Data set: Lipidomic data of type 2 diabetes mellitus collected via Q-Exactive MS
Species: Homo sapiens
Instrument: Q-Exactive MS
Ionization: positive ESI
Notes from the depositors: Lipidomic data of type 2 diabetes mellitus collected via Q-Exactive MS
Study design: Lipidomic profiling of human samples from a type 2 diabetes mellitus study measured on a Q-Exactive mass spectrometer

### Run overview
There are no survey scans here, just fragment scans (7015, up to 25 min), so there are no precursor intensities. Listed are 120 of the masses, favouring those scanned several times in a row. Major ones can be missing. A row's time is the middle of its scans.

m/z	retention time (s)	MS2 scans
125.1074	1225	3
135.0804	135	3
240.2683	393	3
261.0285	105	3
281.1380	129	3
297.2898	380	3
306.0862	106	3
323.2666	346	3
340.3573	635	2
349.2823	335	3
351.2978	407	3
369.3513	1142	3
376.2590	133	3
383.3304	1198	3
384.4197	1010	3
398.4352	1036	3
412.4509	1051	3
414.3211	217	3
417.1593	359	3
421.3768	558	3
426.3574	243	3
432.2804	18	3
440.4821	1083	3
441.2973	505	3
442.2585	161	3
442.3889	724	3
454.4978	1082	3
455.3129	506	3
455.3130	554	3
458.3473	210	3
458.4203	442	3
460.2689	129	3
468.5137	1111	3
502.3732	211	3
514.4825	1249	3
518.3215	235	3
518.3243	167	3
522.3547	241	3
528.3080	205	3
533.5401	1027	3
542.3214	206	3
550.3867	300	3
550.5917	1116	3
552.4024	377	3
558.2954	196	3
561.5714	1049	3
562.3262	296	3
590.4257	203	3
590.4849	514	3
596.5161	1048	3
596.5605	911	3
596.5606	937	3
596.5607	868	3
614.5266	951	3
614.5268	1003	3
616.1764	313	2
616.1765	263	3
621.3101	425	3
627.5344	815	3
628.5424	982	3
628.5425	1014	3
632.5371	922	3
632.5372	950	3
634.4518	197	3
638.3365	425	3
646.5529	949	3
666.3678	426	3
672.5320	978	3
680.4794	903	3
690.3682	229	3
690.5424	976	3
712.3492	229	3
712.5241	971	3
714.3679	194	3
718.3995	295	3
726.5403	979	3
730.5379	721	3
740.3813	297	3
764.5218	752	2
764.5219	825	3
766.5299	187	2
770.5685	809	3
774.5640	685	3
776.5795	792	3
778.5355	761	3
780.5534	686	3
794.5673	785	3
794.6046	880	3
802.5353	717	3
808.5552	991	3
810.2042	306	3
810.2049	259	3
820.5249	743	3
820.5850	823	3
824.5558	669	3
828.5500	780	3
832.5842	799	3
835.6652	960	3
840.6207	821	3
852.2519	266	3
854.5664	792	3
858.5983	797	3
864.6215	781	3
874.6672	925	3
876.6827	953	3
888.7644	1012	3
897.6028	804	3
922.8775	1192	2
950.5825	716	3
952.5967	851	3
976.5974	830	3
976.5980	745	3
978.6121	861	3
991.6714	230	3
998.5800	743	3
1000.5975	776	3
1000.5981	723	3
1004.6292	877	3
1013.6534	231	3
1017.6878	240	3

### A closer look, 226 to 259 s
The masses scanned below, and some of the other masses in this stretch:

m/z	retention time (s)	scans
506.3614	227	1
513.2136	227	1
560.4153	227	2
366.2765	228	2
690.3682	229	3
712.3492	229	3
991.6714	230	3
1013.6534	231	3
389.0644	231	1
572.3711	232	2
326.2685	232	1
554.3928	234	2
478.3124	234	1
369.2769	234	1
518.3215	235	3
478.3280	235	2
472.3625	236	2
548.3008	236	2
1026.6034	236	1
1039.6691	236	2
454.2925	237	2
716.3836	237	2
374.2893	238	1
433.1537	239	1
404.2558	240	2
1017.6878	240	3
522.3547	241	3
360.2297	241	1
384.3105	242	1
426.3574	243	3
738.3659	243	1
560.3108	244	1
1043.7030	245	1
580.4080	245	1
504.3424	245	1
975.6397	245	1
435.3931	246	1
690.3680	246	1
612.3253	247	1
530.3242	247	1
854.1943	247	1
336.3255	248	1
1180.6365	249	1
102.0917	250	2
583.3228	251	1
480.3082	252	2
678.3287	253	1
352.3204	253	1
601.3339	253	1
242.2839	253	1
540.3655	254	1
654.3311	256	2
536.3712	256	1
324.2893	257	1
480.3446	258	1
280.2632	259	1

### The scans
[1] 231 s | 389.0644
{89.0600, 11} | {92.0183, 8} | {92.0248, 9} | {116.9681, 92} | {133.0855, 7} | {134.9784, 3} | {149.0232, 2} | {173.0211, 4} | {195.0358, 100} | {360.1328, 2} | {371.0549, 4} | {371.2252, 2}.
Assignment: Possibly a dimer of the ion at 195.0358. By mass alone: 92.0248 C4H2N3+, 89.0600 C4H9O2+.

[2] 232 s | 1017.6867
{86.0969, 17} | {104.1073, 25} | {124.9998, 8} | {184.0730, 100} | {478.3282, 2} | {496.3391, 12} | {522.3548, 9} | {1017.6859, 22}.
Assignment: By mass alone: 104.1073 C5H14NO+, 86.0969 C5H12N+. Commonly read as 104.1073 (choline), though other structures fit.

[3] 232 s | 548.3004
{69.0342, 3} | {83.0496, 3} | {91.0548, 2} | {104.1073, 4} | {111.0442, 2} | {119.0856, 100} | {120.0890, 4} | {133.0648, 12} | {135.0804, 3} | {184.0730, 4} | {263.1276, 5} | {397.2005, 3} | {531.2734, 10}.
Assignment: Ion formula probably C33H42NO6+.
Peaks:
- 119.0856 C9H11+
- 133.0648 C9H9O+
- 263.1276 C15H19O4+

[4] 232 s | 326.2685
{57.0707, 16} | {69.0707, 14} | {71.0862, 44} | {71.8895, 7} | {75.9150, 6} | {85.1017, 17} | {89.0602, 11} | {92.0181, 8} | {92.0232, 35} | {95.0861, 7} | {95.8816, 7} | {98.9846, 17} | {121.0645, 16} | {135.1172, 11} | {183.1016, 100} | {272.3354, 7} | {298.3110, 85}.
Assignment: Ion formula probably C19H36NO3+.
Peaks:
- 57.0707 C4H9+
- 69.0707 C5H9+
- 71.0862 C5H11+
- 85.1017 C6H13+
- 95.0861 C7H11+
- 121.0645 C8H9O+
- 135.1172 C10H15+
- 183.1016 C10H15O3+

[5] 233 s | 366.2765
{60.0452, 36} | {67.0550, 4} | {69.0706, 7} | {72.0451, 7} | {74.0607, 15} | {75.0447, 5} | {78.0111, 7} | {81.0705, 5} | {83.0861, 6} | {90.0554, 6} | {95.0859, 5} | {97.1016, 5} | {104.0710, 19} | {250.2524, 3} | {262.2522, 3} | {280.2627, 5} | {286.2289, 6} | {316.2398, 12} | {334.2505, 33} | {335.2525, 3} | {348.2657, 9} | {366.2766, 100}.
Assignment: Ion formula probably C19H41ClNO3+.
Peaks:
- 60.0452 C2H6NO+
- 67.0550 C5H7+
- 69.0706 C5H9+
- 72.0451 C3H6NO+
- 74.0607 C3H8NO+
- 75.0447 C3H7O2+
- 78.0111 C2H5ClN+
- 81.0705 C6H9+
- 83.0861 C6H11+
- 90.0554 C3H8NO2+
- 95.0859 C7H11+
- 97.1016 C7H13+
- 104.0710 C4H10NO2+
- 334.2505 C18H37ClNO2+ (loss of CH4O)
- 366.2766 C19H41ClNO3+ (precursor)

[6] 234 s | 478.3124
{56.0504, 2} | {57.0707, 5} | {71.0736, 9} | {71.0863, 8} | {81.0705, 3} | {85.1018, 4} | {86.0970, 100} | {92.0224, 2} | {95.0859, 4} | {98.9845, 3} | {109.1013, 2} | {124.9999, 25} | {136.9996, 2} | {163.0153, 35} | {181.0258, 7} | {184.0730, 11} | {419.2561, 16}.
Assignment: By mass alone: 86.0970 C5H12N+, 71.0863 C5H11+.

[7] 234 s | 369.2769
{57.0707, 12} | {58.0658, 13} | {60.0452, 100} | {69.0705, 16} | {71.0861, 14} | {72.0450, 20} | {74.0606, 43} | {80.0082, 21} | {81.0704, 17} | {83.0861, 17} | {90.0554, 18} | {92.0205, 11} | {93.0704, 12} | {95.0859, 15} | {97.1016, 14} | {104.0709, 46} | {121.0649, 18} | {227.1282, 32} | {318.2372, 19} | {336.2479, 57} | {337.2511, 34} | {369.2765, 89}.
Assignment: Mass differences fit CH4O to 337.2511. By mass alone: 121.0649 C8H9O+, 104.0709 C4H10NO2+, 97.1016 C7H13+, 95.0859 C7H11+, 93.0704 C7H9+, 90.0554 C3H8NO2+, 83.0861 C6H11+, 81.0704 C6H9+, 74.0606 C3H8NO+, 72.0450 C3H6NO+, 71.0861 C5H11+, 69.0705 C5H9+, 58.0658 C3H8N+.

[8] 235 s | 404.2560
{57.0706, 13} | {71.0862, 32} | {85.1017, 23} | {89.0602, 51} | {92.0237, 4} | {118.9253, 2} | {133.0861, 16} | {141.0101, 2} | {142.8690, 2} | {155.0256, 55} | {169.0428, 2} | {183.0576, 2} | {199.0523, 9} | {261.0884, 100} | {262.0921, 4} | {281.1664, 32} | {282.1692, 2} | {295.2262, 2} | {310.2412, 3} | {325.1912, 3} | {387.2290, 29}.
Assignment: Likely formula C21H35ClO4 ([M+NH4]+, ion C21H39ClNO4+).
Possible structures for C21H35ClO4 [M+NH4]+ (probability):
- 2-[2-[2-(2-chloro-4-nonylphenoxy)ethoxy]ethoxy]ethanol, CCCCCCCCCc1ccc(OCCOCCOCCO)c(Cl)c1: 8%
- CCCCCCC(C)(C)c1ccc(OCCOCCOCCO)c(Cl)c1 (in silico): 8%
- something else: 84%
Peaks:
- 57.0706 C4H9+
- 71.0862 C5H11+
- 85.1017 C6H13+
- 155.0256 C8H8ClO+
- 199.0523 C10H12ClO2+

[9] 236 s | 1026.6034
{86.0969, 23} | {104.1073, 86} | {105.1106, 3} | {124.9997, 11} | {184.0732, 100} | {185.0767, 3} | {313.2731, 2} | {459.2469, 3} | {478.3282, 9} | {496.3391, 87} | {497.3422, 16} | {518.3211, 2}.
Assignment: By mass alone: 104.1073 C5H14NO+, 86.0969 C5H12N+. Commonly read as 104.1073 (choline), though other structures fit.

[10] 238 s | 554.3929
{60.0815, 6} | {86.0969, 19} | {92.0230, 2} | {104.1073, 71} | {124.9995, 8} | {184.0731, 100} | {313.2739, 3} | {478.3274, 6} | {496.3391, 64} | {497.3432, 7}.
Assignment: Likely formula C26H53N2O7P ([M+NH4]+, ion C26H57N3O7P+).
Peaks:
- 60.0815 C3H10N+
- 86.0969 C5H12N+
- 104.1073 C5H14NO+
- 124.9995 C2H6O4P+

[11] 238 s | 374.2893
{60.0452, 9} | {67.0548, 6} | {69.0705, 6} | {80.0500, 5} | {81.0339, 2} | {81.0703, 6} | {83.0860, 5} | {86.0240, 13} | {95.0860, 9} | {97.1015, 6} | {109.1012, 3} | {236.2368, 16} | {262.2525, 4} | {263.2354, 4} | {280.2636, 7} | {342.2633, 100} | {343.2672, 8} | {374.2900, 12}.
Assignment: Likely formula C20H39NO5 ([M+H]+, ion C20H40NO5+).

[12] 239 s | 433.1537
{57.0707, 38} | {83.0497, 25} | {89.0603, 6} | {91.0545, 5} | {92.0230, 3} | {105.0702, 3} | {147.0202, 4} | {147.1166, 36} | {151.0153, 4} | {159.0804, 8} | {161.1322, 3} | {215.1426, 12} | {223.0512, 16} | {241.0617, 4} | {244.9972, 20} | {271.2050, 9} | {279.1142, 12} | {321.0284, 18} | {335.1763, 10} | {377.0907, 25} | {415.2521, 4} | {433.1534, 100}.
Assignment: By mass alone: 105.0702 C8H9+, 91.0545 C7H7+, 89.0603 C4H9O2+, 83.0497 C5H7O+. Commonly read as 89.0603 (polyethylene glycol unit), though other structures fit.

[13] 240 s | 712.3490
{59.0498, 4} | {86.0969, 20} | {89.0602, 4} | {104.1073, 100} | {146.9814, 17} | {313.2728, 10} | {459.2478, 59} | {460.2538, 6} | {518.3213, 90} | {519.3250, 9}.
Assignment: By mass alone: 104.1073 C5H14NO+, 86.0969 C5H12N+. Commonly read as 104.1073 (choline), though other structures fit.

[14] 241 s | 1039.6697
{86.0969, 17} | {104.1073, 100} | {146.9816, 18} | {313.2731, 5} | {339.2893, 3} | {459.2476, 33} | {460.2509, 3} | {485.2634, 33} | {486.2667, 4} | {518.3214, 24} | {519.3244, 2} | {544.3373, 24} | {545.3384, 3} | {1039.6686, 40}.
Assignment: By mass alone: 104.1073 C5H14NO+, 86.0969 C5H12N+. Commonly read as 104.1073 (choline), 86.0969 (leucine or isoleucine immonium), though other structures fit.

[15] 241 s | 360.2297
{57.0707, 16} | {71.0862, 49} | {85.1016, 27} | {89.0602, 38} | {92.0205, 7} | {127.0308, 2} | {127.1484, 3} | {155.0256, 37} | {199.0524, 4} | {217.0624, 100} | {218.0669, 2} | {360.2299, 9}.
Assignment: Likely formula C19H31ClO3 ([M+NH4]+, ion C19H35ClNO3+).
Peaks:
- 57.0707 C4H9+
- 71.0862 C5H11+
- 85.1016 C6H13+
- 155.0256 C8H8ClO+
- 217.0624 C10H14ClO3+
- 360.2299 C19H35ClNO3+ (precursor)

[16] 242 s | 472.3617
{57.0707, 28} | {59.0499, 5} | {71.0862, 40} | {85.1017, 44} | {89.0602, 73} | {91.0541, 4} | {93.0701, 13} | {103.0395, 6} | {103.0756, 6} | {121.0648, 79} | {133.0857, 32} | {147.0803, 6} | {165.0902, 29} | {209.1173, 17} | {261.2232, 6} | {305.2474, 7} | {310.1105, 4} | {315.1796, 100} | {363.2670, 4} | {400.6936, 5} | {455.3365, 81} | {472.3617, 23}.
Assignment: Likely formula C26H46O6 ([M+NH4]+, ion C26H50NO6+). Class: Benzene and substituted derivatives.
Possible structures for C26H46O6 [M+NH4]+ (probability):
- CCCCCCCC(C)(C)c1ccc(OCCOCCOCCOCCOCCO)cc1 (in silico): 7%
- CCCCCCCCCCc1ccc(OCCOCCOCCOCCOCCO)cc1 (in silico): 6%
- something else: 87%
Peaks:
- 57.0707 C4H9+
- 59.0499 C3H7O+
- 71.0862 C5H11+
- 85.1017 C6H13+
- 93.0701 C7H9+
- 103.0395 C4H7O3+
- 103.0756 C5H11O2+
- 121.0648 C8H9O+
- 147.0803 C10H11O+
- 209.1173 C12H17O3+
- 455.3365 C26H47O6+ (loss of NH3)
- 472.3617 C26H50NO6+ (precursor)

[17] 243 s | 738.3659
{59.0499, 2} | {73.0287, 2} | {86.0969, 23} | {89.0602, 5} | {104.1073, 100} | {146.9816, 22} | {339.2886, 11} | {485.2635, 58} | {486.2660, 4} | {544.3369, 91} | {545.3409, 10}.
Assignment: By mass alone: 104.1073 C5H14NO+, 89.0602 C4H9O2+, 86.0969 C5H12N+. Commonly read as 104.1073 (choline), though other structures fit.

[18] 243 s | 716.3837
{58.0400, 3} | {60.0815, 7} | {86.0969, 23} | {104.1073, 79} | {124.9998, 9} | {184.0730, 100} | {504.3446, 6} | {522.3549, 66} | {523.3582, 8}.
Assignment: By mass alone: 104.1073 C5H14NO+, 86.0969 C5H12N+, 60.0815 C3H10N+. Commonly read as 104.1073 (choline), though other structures fit.

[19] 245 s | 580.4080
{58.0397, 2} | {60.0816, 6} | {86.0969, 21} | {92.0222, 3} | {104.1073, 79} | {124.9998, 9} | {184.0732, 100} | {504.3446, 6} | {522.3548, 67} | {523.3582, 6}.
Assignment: Ion formula probably C28H59N3O7P+.
Peaks:
- 60.0816 C3H10N+
- 86.0969 C5H12N+
- 104.1073 C5H14NO+
- 124.9998 C2H6O4P+
- 184.0732 C5H15NO4P+
- 504.3446 C26H51NO6P+ (loss of C2H8N2O)

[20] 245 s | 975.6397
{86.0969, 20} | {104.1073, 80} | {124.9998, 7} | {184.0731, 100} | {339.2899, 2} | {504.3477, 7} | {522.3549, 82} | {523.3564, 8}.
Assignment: By mass alone: 104.1073 C5H14NO+, 86.0969 C5H12N+. Commonly read as 104.1073 (choline), though other structures fit.

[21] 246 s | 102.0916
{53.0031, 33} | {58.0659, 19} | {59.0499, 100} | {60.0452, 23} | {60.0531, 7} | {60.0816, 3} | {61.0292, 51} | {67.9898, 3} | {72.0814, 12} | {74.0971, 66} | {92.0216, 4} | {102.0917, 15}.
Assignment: Ion formula probably C5H12NO+.
Peaks:
- 58.0659 C3H8N+ (loss of C2H4O)
- 59.0499 C3H7O+ (loss of C2H5N)
- 60.0452 C2H6NO+ (loss of C3H6)
- 72.0814 C4H10N+ (loss of CH2O)
- 74.0971 C4H12N+ (loss of CO)
- 102.0917 C5H12NO+ (precursor)

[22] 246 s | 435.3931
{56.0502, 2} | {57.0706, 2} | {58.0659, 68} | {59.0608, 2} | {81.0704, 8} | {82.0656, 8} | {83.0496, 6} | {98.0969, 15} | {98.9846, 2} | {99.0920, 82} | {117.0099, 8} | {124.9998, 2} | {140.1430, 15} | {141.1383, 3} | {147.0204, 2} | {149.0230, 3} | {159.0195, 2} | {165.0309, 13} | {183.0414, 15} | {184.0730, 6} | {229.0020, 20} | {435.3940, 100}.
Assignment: Ion formula probably C27H51N2O2+.
Peaks:
- 58.0659 C3H8N+
- 81.0704 C6H9+
- 82.0656 C5H8N+
- 83.0496 C5H7O+
- 98.0969 C6H12N+
- 99.0920 C5H11N2+
- 140.1430 C9H18N+
- 435.3940 C27H51N2O2+ (precursor)

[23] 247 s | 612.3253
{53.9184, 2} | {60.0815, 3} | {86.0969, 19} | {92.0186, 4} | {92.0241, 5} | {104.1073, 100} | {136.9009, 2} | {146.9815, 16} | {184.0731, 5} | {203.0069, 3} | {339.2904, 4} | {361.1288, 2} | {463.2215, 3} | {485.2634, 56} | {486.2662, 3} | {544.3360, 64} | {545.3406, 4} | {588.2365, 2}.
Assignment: By mass alone: 104.1073 C5H14NO+, 86.0969 C5H12N+. Commonly read as 104.1073 (choline), though other structures fit.

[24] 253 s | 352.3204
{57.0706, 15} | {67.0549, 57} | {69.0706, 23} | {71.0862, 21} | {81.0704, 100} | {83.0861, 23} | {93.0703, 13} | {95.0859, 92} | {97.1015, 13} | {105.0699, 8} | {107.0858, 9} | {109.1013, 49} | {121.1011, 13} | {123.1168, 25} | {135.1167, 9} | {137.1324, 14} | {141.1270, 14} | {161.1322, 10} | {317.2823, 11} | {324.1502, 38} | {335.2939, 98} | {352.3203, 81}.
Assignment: Likely formula C22H38O2 ([M+NH4]+, ion C22H42NO2+). Class: Fatty Acyls.
Peaks:
- 57.0706 C4H9+
- 67.0549 C5H7+
- 69.0706 C5H9+
- 71.0862 C5H11+
- 81.0704 C6H9+
- 83.0861 C6H11+
- 93.0703 C7H9+
- 95.0859 C7H11+
- 97.1015 C7H13+
- 105.0699 C8H9+
- 107.0858 C8H11+
- 109.1013 C8H13+
- 121.1011 C9H13+
- 123.1168 C9H15+
- 135.1167 C10H15+
- 137.1324 C10H17+
- 141.1270 C9H17O+
- 161.1322 C12H17+
- 352.3203 C22H42NO2+ (precursor)

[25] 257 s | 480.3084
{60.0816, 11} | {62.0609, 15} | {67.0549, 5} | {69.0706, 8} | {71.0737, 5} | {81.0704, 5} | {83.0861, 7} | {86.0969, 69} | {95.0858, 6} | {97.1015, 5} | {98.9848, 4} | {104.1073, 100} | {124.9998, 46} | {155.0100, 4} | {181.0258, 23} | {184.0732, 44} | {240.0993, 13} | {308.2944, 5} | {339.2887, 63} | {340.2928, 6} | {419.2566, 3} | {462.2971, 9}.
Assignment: Composition C23H47NO7P+; not identified further.
Peaks:
- 60.0816 C3H10N+
- 62.0609 C2H8NO+
- 67.0549 C5H7+
- 69.0706 C5H9+
- 81.0704 C6H9+
- 83.0861 C6H11+
- 86.0969 C5H12N+
- 95.0858 C7H11+
- 97.1015 C7H13+
- 104.1073 C5H14NO+
- 124.9998 C2H6O4P+
- 155.0100 C3H8O5P+
- 181.0258 C5H10O5P+
- 184.0732 C5H15NO4P+
- 240.0993 C8H19NO5P+

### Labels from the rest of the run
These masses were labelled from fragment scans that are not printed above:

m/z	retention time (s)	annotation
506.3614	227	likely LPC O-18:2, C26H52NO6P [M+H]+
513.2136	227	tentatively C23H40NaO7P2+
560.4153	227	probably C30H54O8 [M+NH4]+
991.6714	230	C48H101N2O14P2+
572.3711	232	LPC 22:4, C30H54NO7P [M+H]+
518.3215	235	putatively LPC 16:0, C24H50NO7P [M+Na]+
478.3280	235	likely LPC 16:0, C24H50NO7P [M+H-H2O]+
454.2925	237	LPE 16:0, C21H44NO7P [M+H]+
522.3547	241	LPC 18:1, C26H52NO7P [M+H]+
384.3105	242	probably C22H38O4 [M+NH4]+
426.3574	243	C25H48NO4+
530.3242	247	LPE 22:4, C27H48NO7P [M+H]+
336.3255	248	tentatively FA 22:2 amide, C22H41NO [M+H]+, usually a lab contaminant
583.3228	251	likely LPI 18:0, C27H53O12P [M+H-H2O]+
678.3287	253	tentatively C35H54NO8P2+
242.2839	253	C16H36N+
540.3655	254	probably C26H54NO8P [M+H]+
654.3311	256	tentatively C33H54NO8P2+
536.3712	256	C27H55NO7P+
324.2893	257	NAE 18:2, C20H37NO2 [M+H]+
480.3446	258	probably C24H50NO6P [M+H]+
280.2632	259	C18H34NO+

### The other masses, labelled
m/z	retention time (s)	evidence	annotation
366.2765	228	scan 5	tentatively C19H41ClNO3+
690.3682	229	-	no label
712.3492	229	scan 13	no label
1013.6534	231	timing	probably [2M+Na]+ of the molecule that gives 518.3215 (putatively LPC 16:0)
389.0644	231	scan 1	no label
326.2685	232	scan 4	tentatively C19H36NO3+
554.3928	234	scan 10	probably C26H53N2O7P [M+NH4]+
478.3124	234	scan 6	no label
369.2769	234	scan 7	no label
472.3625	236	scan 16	probably C26H46O6 [M+NH4]+
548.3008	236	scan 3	tentatively C33H42NO6+
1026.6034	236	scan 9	no label
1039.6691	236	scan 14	no label
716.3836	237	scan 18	no label
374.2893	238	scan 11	probably C20H39NO5 [M+H]+
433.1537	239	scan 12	no label
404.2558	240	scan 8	probably C21H35ClO4 [M+NH4]+
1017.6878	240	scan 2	no label
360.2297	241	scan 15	probably C19H31ClO3 [M+NH4]+
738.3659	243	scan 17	no label
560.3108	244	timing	probably [M+K]+ of the molecule that gives 522.3547 (LPC 18:1)
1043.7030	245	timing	probably [2M+H]+ of the molecule that gives 522.3547 (LPC 18:1)
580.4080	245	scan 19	tentatively C28H59N3O7P+
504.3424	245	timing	probably [M+H-H2O]+ of the molecule that gives 522.3547 (LPC 18:1)
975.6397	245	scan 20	no label
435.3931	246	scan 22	tentatively C27H51N2O2+
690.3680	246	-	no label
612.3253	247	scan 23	no label
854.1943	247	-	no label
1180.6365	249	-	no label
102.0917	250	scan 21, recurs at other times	tentatively C5H12NO+ (perhaps background, or a peak's tail)
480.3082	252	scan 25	C23H47NO7P+
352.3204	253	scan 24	probably C22H38O2 [M+NH4]+
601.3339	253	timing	probably [M+H]+ of the molecule that gives 583.3228 (likely LPI 18:0)

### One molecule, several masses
- At 235 s, 2 masses probably come from one molecule, putatively LPC 16:0 (C24H50NO7P): 518.3215 [M+Na]+ and 1013.6534 [2M+Na]+.
- At 241 s, 4 masses probably come from one molecule, LPC 18:1 (C26H52NO7P): 522.3547 [M+H]+, 560.3108 [M+K]+, 504.3424 [M+H-H2O]+ and 1043.7030 [2M+H]+.
- At 251 s, 2 masses probably come from one molecule, likely LPI 18:0 (C27H53O12P): 583.3228 [M+H-H2O]+ and 601.3339 [M+H]+.